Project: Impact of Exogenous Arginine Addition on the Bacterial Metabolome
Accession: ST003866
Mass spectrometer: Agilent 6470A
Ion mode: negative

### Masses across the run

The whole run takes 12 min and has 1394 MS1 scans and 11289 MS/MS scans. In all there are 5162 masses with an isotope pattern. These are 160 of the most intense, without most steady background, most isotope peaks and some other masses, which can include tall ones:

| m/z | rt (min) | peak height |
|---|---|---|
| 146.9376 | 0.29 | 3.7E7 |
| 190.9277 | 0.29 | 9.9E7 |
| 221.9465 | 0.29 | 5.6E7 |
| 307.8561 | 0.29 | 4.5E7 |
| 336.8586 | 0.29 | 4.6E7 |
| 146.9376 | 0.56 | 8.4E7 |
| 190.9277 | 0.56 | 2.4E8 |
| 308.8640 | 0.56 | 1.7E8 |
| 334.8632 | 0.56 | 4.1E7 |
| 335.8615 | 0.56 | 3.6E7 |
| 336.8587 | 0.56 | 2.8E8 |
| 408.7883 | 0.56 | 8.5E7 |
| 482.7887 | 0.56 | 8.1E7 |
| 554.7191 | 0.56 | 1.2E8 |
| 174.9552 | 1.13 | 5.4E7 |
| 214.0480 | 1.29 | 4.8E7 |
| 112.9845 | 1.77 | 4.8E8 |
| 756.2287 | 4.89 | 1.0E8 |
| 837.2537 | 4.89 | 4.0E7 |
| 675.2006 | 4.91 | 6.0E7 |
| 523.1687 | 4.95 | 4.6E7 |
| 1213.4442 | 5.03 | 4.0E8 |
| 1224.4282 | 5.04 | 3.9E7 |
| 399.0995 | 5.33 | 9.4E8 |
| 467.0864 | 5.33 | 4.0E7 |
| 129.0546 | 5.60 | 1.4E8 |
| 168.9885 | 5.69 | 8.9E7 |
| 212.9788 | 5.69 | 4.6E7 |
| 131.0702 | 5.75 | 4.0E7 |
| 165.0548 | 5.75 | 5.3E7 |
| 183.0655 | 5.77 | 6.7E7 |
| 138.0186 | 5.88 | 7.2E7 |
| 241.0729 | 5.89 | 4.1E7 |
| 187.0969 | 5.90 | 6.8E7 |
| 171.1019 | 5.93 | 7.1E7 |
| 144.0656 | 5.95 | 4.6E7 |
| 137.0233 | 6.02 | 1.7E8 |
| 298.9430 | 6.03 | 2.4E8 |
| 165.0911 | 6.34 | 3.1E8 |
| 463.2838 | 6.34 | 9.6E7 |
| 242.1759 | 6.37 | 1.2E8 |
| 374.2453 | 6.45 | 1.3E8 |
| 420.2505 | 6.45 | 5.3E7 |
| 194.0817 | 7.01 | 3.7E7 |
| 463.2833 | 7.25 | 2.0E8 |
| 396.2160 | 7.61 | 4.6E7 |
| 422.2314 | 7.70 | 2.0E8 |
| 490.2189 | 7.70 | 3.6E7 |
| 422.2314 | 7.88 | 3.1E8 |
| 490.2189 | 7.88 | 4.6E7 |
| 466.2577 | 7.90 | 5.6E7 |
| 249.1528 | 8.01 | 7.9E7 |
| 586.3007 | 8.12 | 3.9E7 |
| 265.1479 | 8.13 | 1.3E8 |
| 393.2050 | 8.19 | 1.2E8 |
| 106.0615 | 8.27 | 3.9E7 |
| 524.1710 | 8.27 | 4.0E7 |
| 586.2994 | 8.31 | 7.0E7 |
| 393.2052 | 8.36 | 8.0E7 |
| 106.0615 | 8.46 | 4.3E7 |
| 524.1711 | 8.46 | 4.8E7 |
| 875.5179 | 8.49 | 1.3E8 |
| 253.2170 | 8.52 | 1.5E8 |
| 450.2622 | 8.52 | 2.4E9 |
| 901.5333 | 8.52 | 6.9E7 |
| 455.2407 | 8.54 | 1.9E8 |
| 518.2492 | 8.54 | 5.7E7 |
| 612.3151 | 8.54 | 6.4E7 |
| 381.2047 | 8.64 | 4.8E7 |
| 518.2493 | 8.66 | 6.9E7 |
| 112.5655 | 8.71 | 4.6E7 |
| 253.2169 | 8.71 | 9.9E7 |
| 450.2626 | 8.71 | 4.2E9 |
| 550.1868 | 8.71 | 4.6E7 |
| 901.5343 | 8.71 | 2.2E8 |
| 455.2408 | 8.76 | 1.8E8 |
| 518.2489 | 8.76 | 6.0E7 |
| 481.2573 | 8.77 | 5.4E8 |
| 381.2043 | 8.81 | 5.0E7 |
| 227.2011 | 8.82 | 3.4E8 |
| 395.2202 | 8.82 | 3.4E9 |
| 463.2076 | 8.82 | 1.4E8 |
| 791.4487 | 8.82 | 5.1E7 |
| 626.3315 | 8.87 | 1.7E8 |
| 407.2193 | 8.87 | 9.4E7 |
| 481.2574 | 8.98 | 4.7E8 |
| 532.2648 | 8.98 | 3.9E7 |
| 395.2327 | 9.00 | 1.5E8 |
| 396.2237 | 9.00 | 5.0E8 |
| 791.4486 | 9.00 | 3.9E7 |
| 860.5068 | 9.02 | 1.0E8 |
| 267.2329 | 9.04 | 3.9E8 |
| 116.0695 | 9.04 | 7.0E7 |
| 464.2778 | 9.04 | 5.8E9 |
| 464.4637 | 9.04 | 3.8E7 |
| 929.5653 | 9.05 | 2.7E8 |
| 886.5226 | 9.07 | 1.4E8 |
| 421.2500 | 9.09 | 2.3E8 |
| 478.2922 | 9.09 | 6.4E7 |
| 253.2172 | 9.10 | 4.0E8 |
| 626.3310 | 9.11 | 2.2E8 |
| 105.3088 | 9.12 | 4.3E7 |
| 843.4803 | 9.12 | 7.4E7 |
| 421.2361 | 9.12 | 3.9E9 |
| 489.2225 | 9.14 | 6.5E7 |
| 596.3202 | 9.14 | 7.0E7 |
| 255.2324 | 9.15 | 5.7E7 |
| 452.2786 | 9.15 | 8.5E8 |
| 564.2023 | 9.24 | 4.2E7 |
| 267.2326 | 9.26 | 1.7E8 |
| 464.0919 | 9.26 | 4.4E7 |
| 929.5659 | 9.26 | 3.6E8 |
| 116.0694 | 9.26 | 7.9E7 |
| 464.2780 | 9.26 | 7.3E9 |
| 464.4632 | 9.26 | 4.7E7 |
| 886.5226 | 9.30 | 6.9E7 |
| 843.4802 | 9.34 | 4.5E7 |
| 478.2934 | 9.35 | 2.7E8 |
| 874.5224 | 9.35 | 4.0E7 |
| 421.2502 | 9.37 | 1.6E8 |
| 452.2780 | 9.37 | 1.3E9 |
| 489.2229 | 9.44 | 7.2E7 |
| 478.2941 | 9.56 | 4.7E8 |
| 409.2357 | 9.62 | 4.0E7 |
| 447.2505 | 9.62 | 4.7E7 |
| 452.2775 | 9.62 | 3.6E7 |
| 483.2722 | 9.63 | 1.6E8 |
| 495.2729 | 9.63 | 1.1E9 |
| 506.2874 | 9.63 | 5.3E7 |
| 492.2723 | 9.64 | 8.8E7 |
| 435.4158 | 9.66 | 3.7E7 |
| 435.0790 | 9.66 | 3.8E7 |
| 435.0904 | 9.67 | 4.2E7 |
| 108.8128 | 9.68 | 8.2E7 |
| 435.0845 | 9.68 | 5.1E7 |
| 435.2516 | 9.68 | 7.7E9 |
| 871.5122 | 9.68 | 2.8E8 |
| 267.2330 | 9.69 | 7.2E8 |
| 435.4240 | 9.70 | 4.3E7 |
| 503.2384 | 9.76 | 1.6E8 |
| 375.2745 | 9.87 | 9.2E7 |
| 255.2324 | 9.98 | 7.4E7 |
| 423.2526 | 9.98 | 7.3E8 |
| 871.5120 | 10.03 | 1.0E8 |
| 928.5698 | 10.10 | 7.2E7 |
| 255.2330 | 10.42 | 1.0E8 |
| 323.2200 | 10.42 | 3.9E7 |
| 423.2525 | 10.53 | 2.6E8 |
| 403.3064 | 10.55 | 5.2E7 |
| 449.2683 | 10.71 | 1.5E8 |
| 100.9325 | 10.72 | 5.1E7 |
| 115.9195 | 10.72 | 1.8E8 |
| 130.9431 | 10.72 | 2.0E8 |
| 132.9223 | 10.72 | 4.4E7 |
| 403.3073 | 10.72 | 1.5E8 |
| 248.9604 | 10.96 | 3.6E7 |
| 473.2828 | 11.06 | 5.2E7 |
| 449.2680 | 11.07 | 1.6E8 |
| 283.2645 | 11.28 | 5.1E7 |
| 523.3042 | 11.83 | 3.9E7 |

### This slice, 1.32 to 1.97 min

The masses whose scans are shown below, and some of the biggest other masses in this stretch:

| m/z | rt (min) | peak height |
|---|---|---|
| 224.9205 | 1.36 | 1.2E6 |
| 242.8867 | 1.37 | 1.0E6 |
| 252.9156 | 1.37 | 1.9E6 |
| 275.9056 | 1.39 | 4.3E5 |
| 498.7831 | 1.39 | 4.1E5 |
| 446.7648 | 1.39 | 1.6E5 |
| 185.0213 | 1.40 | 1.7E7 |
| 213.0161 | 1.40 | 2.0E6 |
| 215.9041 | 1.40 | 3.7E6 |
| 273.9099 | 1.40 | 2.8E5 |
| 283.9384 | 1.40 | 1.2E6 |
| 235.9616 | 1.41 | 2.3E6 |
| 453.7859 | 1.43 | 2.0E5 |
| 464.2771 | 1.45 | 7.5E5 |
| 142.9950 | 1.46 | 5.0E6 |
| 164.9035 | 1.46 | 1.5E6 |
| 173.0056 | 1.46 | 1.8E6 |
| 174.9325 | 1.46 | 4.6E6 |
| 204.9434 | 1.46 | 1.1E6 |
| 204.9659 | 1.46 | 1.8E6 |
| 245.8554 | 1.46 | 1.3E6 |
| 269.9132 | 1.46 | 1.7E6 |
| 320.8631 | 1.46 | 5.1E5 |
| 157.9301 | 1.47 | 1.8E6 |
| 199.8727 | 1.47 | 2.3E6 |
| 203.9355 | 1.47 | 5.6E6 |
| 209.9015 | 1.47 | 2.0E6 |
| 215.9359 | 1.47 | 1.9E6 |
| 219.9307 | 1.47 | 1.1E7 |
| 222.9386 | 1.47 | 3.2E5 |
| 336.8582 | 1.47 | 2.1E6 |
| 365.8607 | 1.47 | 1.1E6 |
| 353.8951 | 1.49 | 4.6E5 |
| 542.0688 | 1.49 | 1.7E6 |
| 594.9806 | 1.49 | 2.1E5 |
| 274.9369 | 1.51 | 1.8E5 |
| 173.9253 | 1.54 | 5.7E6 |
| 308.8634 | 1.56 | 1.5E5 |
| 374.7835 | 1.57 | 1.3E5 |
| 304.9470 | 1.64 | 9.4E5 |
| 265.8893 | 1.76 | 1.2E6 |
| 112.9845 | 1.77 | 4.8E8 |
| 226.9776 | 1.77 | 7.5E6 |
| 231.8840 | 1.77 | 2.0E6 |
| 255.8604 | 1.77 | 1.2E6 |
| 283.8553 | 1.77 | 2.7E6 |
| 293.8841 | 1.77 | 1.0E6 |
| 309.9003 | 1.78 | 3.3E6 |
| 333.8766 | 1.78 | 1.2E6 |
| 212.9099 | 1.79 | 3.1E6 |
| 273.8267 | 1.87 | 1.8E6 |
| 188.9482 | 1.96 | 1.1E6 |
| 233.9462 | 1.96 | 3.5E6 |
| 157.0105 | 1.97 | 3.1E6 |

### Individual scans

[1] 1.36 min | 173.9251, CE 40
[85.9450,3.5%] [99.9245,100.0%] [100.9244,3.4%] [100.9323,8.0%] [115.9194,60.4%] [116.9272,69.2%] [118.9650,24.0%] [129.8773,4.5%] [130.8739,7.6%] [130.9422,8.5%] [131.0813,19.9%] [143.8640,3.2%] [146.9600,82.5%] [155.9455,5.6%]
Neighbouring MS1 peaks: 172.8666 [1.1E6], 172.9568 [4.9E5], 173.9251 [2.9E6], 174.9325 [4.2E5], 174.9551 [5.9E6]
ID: Likely inorganic or metal-containing ion.

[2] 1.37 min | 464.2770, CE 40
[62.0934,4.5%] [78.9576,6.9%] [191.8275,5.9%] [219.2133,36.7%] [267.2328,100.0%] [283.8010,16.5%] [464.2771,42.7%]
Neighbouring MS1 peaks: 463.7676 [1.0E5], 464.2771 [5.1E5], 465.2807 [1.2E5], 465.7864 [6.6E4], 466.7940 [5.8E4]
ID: Probably LPE 17:1, C22H44NO7P, as [M-H]-. A better scan would help confirm this.
Peak formulas, by exact mass:
m/z 78.9576 O3P-
m/z 267.2328 C17H31O2-
m/z 464.2771 C22H43NO7P- precursor

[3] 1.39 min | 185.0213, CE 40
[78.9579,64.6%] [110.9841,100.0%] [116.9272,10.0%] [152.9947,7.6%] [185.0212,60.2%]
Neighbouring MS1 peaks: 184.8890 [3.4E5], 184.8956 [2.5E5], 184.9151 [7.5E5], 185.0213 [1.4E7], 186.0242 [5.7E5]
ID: The ion is C4H10O6P-. Class: Organic phosphoric acids and derivatives.
Peak formulas, by exact mass:
m/z 78.9579 O3P-
m/z 110.9841 CH4O4P- (C3H6O2 lost)
m/z 152.9947 C3H6O5P- (CH4O lost)
m/z 185.0212 C4H10O6P- precursor

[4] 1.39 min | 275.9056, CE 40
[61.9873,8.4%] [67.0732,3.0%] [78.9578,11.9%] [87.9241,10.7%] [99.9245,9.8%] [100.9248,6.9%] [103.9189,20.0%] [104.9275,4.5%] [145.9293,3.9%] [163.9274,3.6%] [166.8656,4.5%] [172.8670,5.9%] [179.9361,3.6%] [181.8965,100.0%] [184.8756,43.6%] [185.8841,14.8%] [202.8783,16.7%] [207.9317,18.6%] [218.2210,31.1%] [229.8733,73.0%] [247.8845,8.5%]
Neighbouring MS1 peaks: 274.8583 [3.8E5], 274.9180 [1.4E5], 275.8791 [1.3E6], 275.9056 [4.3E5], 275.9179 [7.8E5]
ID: Likely inorganic or metal-containing ion. The spectrum may be mixed.

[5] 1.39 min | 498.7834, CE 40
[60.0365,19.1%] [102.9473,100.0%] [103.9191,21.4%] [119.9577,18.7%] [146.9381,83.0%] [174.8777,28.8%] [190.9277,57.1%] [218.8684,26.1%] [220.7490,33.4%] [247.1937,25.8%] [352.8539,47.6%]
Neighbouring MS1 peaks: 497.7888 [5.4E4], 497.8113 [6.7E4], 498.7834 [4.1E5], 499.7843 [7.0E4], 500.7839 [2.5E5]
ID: Likely inorganic or metal-containing ion.

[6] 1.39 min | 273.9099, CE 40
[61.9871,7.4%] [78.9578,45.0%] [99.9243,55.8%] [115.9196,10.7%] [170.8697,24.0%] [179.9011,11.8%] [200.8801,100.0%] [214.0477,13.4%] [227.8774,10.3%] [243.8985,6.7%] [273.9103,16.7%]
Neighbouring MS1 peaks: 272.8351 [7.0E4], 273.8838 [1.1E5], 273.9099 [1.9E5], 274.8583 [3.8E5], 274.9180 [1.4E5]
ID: Likely inorganic or metal-containing ion.

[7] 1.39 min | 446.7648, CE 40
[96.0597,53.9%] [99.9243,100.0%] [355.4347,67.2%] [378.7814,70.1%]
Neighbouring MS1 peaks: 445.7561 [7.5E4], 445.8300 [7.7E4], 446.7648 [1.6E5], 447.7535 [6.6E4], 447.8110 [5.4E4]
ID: Likely inorganic or metal-containing ion. A better scan would help confirm this.

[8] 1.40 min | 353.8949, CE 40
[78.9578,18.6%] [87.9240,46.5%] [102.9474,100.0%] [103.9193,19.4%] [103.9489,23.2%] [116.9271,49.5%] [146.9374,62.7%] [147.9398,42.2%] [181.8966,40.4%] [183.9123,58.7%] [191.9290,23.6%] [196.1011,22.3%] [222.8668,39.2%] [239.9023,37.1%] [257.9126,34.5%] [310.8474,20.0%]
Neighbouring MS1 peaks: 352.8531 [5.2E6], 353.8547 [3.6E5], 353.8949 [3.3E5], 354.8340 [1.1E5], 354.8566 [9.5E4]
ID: Likely inorganic or metal-containing ion. The spectrum may be mixed.

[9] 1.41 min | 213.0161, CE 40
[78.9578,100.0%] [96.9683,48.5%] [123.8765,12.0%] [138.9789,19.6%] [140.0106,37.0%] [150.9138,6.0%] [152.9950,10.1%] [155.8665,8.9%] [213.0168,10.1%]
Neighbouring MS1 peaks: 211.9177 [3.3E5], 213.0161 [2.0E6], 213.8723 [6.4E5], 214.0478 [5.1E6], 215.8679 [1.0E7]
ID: The ion is C5H10O7P-.
Peak formulas, by exact mass:
m/z 78.9578 O3P-
m/z 96.9683 H2O4P-
m/z 138.9789 C2H4O5P- (C3H6O2 lost)
m/z 152.9950 C3H6O5P- (C2H4O2 lost)
m/z 213.0168 C5H10O7P- precursor

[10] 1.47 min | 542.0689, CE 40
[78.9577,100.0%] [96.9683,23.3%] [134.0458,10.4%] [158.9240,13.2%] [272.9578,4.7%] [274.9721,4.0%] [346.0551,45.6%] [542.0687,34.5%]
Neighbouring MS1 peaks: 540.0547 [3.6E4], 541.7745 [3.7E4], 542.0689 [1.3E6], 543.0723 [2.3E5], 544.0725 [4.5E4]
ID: C15H22N5O13P2-; most likely C15H23N5O13P2 as [M-H]-. No structure assigned. Class: Purine nucleotides.
Peak formulas, by exact mass:
m/z 78.9577 O3P-
m/z 96.9683 H2O4P-
m/z 542.0687 C15H22N5O13P2- precursor

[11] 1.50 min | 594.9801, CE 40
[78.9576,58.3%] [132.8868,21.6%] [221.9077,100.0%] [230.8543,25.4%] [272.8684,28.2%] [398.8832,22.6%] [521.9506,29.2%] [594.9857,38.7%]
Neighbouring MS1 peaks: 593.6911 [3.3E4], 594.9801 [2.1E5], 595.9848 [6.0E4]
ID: Likely inorganic or metal-containing ion.

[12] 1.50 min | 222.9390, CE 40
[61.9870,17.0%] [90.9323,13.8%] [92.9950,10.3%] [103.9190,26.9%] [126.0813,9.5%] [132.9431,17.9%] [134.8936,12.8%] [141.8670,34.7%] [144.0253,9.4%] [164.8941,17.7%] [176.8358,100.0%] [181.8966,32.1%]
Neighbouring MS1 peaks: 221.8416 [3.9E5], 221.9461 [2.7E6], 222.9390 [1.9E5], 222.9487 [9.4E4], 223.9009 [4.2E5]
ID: Likely inorganic or metal-containing ion. The spectrum may be mixed.

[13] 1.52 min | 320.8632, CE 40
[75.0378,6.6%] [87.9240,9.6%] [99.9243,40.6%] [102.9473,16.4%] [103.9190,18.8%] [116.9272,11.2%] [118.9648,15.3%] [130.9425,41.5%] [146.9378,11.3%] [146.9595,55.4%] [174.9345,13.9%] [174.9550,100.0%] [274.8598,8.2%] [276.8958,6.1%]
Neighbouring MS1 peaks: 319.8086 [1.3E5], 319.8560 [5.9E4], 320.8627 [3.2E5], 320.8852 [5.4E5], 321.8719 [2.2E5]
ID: Likely inorganic or metal-containing ion. The spectrum may be mixed.

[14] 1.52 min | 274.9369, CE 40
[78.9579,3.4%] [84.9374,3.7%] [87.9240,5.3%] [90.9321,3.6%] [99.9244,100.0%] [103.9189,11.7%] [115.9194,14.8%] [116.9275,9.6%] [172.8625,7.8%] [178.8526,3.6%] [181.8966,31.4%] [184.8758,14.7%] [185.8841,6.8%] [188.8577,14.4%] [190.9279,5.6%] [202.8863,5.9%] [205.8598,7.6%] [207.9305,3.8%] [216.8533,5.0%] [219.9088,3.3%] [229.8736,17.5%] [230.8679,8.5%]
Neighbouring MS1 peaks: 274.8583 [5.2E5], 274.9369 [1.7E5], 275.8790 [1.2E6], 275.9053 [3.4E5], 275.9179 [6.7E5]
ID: Likely inorganic or metal-containing ion. The spectrum may be mixed.

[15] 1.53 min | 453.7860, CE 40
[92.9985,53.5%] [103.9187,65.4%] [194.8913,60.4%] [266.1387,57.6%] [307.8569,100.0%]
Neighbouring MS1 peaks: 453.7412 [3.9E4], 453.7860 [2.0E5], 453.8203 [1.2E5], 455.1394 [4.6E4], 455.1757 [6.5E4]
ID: Likely inorganic or metal-containing ion.

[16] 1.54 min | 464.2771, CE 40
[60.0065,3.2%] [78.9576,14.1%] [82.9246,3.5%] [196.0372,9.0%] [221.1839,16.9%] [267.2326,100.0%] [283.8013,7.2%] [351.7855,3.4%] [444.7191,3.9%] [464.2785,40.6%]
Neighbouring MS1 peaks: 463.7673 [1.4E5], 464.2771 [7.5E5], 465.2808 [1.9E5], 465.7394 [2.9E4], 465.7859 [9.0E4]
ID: LPE 17:1, C22H44NO7P, [M-H]-; lysophosphatidylethanolamine by its class-specific fragments.
Peak formulas, by exact mass:
m/z 78.9576 O3P-
m/z 196.0372 C5H11NO5P-
m/z 267.2326 C17H31O2-
m/z 464.2785 C22H43NO7P- precursor

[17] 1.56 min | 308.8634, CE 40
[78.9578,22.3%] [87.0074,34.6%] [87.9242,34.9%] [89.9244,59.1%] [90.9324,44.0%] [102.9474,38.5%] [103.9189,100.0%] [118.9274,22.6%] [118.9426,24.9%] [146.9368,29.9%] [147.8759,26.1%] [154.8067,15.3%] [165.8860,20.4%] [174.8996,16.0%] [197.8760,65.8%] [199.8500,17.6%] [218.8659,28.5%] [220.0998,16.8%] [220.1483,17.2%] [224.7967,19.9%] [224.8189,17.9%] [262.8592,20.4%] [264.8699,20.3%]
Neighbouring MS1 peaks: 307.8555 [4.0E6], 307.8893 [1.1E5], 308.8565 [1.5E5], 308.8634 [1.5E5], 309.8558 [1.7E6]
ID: Likely inorganic or metal-containing ion. The spectrum may be mixed.

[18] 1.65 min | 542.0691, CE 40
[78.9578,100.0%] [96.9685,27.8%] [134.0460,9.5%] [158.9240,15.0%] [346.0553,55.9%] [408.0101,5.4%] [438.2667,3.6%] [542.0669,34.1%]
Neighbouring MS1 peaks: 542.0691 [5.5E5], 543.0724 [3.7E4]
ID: C15H22N5O13P2-; most likely C15H23N5O13P2 as [M-H]-. No structure assigned. Class: Purine nucleotides.
Peak formulas, by exact mass:
m/z 78.9578 O3P-
m/z 96.9685 H2O4P-
m/z 542.0669 C15H22N5O13P2- precursor

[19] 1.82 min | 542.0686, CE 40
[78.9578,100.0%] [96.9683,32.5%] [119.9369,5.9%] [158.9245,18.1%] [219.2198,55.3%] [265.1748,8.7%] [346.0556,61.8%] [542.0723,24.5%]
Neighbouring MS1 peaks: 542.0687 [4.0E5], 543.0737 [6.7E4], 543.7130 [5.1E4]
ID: C15H22N5O13P2-; most likely C15H23N5O13P2 as [M-H]-. No structure assigned. Class: Purine nucleotides.
Peak formulas, by exact mass:
m/z 78.9578 O3P-
m/z 96.9683 H2O4P-
m/z 542.0723 C15H22N5O13P2- precursor

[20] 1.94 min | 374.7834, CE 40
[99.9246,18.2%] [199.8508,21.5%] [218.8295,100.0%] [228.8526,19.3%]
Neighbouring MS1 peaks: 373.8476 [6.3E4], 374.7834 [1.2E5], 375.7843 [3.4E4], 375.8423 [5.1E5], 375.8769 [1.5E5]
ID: Likely inorganic or metal-containing ion.

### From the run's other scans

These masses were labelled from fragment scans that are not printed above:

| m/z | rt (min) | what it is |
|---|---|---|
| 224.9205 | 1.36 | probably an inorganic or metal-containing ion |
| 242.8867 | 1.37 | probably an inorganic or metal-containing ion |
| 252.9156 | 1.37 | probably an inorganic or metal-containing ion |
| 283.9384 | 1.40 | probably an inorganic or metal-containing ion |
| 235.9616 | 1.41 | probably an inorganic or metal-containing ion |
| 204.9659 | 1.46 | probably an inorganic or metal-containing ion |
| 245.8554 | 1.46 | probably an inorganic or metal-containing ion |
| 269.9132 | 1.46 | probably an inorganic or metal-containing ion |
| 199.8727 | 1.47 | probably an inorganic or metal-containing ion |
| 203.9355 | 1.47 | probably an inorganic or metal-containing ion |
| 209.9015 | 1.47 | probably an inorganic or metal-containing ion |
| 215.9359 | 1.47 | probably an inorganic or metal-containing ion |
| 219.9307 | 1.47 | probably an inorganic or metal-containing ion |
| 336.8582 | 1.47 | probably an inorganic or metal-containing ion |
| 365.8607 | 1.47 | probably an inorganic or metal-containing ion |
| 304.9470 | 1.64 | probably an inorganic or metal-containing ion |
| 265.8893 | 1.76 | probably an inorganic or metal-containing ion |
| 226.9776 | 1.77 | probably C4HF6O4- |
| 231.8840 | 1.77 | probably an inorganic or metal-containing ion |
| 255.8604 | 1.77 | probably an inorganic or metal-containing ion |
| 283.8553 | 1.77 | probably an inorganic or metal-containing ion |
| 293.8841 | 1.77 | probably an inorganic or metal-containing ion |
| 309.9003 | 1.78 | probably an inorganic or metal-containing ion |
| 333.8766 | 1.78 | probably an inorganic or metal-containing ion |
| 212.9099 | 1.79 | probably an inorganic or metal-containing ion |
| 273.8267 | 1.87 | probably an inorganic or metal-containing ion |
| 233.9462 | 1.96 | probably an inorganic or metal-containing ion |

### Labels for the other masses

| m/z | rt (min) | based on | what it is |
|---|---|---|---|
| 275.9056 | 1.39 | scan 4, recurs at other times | probably an inorganic or metal-containing ion (perhaps background, or a peak's tail) |
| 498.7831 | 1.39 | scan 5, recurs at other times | probably an inorganic or metal-containing ion (perhaps background, or a peak's tail) |
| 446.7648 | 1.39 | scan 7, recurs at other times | probably an inorganic or metal-containing ion (perhaps background, or a peak's tail) |
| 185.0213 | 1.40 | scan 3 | C4H10O6P- |
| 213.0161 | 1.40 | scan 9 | C5H10O7P- |
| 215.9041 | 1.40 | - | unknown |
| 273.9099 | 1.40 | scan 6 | probably an inorganic or metal-containing ion |
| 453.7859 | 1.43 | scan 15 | probably an inorganic or metal-containing ion |
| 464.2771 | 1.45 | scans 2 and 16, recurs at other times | likely LPE 17:1, C22H44NO7P [M-H]-, often an added standard (perhaps background, or a peak's tail) |
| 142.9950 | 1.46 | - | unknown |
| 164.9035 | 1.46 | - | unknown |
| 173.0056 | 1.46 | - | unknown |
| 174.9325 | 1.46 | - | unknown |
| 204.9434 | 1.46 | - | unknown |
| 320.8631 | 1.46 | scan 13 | probably an inorganic or metal-containing ion |
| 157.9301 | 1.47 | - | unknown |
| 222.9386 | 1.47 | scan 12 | probably an inorganic or metal-containing ion |
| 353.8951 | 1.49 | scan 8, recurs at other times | probably an inorganic or metal-containing ion (perhaps background, or a peak's tail) |
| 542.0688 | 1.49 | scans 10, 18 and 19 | probably C15H23N5O13P2 [M-H]- |
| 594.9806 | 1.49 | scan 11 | probably an inorganic or metal-containing ion |
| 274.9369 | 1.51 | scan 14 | probably an inorganic or metal-containing ion |
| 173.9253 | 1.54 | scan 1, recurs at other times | probably an inorganic or metal-containing ion (perhaps background, or a peak's tail) |
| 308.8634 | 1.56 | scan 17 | probably an inorganic or metal-containing ion |
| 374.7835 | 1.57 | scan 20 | probably an inorganic or metal-containing ion |
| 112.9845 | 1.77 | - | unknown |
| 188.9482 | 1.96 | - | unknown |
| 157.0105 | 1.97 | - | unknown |